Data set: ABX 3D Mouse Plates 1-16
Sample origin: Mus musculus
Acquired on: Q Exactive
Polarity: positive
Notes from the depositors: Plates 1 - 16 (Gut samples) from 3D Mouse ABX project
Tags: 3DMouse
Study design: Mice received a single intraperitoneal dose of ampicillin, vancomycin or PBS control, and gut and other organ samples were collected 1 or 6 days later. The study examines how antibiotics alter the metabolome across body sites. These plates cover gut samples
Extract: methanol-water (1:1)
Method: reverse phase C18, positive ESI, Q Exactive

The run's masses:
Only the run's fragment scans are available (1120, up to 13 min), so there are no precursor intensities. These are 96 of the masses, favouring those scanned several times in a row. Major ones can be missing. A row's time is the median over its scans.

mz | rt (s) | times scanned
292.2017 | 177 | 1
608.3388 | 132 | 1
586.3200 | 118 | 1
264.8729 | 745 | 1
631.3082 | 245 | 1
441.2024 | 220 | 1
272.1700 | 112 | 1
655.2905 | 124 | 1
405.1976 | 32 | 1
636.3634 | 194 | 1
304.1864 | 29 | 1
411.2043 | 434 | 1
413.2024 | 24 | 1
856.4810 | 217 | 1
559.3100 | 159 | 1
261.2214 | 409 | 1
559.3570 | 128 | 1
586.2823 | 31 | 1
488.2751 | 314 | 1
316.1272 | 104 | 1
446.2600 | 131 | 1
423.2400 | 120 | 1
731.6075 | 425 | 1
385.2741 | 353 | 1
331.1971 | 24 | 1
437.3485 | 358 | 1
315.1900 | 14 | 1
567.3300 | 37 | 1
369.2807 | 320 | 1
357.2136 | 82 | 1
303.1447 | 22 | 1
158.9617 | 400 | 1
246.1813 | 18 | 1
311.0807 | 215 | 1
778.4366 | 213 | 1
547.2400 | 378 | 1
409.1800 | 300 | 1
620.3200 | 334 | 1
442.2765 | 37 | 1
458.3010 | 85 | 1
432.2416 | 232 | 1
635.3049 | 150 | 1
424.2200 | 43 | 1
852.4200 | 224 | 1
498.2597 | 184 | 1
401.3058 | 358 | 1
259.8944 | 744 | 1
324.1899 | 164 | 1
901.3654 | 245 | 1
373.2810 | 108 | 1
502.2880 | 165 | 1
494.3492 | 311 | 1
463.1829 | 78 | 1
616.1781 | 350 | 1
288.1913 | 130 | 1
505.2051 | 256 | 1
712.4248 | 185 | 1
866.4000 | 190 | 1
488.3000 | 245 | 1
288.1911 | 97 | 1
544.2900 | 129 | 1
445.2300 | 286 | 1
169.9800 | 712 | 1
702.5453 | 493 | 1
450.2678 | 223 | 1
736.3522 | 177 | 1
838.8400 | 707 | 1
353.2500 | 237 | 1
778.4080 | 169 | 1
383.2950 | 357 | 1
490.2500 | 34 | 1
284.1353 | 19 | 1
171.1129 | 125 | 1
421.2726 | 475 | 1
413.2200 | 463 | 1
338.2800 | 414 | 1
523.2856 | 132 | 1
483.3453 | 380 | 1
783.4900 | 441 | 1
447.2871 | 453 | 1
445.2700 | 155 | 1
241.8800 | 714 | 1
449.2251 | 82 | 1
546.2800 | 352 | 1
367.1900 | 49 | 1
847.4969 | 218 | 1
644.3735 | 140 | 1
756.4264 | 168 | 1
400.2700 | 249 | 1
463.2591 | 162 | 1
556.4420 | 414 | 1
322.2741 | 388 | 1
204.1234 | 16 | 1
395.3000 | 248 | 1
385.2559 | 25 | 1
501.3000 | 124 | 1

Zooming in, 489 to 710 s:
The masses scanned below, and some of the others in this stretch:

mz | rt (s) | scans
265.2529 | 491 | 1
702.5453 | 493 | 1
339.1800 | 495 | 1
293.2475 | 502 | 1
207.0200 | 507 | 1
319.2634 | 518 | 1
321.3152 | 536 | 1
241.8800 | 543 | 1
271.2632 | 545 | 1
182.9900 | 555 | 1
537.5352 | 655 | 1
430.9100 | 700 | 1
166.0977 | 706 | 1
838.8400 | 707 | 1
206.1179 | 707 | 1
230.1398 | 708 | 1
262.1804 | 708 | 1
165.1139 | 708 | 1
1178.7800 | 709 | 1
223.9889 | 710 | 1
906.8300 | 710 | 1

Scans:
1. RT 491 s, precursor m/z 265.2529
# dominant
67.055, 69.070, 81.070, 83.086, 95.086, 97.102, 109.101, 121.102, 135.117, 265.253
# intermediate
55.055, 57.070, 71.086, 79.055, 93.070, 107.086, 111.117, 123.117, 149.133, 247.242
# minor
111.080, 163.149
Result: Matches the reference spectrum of FA 18:1: C18H34O2, ion [M+H-H2O]+. Compound class: fatty acid.
Annotated peaks:
55.055: C4H7+
57.070: C4H9+
67.055: C5H7+
69.070: C5H9+
71.086: C5H11+
79.055: C6H7+
81.070: C6H9+
83.086: C6H11+
93.070: C7H9+
95.086: C7H11+
97.102: C7H13+
107.086: C8H11+
109.101: C8H13+
111.080: C7H11O+
111.117: C8H15+
121.102: C9H13+
123.117: C9H15+
135.117: C10H15+
149.133: C11H17+
163.149: C12H19+
247.242: C18H31+ (loss of H2O)
265.253: precursor

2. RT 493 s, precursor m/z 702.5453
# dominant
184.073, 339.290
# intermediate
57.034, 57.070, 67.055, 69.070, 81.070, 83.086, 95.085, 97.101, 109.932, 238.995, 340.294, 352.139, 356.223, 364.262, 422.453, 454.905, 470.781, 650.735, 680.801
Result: The ion is C39H77NO7P+. (p = 0.99). Class: Glycerophospholipids.
Annotated peaks:
57.034: C3H5O+
57.070: C4H9+
67.055: C5H7+
69.070: C5H9+
81.070: C6H9+
83.086: C6H11+
95.085: C7H11+
97.101: C7H13+
184.073: C5H15NO4P+
339.290: C21H39O3+
356.223: C22H30NO3+
364.262: C18H39NO4P+

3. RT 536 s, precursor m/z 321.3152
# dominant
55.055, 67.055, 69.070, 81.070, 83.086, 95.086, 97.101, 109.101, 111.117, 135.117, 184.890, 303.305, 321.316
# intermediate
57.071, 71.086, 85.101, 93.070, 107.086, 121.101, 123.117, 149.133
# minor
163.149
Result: The ion is C22H41O+. (p = 1.00). Class: Fatty Acyls.
Annotated peaks:
55.055: C4H7+
57.071: C4H9+
67.055: C5H7+
69.070: C5H9+
71.086: C5H11+
81.070: C6H9+
83.086: C6H11+
85.101: C6H13+
93.070: C7H9+
95.086: C7H11+
97.101: C7H13+
107.086: C8H11+
109.101: C8H13+
111.117: C8H15+
121.101: C9H13+
123.117: C9H15+
135.117: C10H15+
149.133: C11H17+
163.149: C12H19+
303.305: C22H39+ (loss of H2O)
321.316: precursor

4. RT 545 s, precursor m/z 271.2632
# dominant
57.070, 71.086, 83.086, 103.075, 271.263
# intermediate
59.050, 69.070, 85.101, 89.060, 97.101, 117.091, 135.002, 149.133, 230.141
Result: C17H35O2+; most likely C17H34O2 as [M+H]+. No structure assigned. (p = 0.97). Class: Fatty Acyls.
Annotated peaks:
57.070: C4H9+
59.050: C3H7O+
69.070: C5H9+
71.086: C5H11+
83.086: C6H11+
85.101: C6H13+
97.101: C7H13+
103.075: C5H11O2+
117.091: C6H13O2+
149.133: C11H17+
271.263: precursor

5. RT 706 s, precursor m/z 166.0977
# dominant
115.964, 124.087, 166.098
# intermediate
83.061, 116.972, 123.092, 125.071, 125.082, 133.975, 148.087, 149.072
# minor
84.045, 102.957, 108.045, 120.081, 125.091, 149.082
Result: C8H12N3O+; most likely C8H11N3O as [M+H]+. No structure assigned. (p = 0.94). Class: Organonitrogen compounds.
Possible structures for C8H11N3O [M+H]+ (probability):
N-(4,6-dimethylpyrimidin-2-yl)acetamide, CC(=O)Nc1nc(C)cc(C)n1, p=0.05
N-(2,5-dimethylpyrimidin-4-yl)acetamide, CC(=O)Nc1nc(C)ncc1C (in silico), p=0.05
something else, p=0.90
Annotated peaks:
83.061: C4H7N2+ (loss of C4H5NO)
123.092: C7H11N2+ (loss of HNCO)
124.087: C6H10N3+ (loss of C2H2O)
125.071: C6H9N2O+ (loss of C2H3N)
148.087: C8H10N3+ (loss of H2O)
149.072: C8H9N2O+ (loss of NH3)
166.098: precursor

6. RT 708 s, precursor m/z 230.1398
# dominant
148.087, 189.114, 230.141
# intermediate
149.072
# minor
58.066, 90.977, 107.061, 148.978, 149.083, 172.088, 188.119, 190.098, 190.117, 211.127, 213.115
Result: The ion is C12H16N5+. (p = 1.00).
Annotated peaks:
58.066: C3H8N+
107.061: C6H7N2+
148.087: C8H10N3+ (loss of C4H6N2)
149.083: C7H9N4+ (loss of C5H7N)
172.088: C10H10N3+ (loss of C2H6N2)
188.119: C11H14N3+ (loss of CH2N2)
189.114: C10H13N4+ (loss of C2H3N)
213.115: C12H13N4+ (loss of NH3)
230.141: precursor

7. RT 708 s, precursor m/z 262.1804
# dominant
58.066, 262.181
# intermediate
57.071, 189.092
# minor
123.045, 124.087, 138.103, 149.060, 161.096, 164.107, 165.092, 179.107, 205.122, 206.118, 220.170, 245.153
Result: The ion is C16H24NO2+. (p = 1.00).
Annotated peaks:
57.071: C4H9+
58.066: C3H8N+
189.092: C12H13O2+ (loss of C4H11N)
206.118: C12H16NO2+ (loss of C4H8)
220.170: C14H22NO+ (loss of C2H2O)
245.153: C16H21O2+ (loss of NH3)
262.181: precursor

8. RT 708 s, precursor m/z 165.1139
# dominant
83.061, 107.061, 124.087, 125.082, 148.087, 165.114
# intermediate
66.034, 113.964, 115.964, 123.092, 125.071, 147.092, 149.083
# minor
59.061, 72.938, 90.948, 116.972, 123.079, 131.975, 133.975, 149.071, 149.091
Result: The ion is C8H13N4+. (p = 1.00).
Annotated peaks:
59.061: C2H7N2+
66.034: C4H4N+ (loss of C4H9N3)
83.061: C4H7N2+ (loss of C4H6N2)
107.061: C6H7N2+ (loss of C2H6N2)
123.092: C7H11N2+ (loss of CH2N2)
124.087: C6H10N3+ (loss of C2H3N)
125.082: C5H9N4+ (loss of C3H4)
148.087: C8H10N3+ (loss of NH3)
149.083: C7H9N4+ (loss of CH4)
165.114: precursor

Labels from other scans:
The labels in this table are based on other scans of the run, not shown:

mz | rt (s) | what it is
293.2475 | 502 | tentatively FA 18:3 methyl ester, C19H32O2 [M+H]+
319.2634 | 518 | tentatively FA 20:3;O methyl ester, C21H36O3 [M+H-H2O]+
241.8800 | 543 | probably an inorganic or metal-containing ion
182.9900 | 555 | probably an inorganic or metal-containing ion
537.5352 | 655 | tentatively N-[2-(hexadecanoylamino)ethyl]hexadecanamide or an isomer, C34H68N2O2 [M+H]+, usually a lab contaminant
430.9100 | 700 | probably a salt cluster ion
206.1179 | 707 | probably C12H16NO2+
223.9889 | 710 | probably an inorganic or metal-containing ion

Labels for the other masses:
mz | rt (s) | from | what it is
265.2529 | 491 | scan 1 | putatively FA 18:1, C18H34O2 [M+H-H2O]+
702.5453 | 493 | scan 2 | C39H77NO7P+
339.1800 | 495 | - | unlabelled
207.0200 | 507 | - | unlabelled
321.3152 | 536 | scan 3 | C22H41O+
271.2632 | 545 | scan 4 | probably C17H34O2 [M+H]+
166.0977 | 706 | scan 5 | probably C8H11N3O [M+H]+
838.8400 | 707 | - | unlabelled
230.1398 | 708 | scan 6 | C12H16N5+
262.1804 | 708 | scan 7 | C16H24NO2+
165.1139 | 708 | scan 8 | C8H13N4+
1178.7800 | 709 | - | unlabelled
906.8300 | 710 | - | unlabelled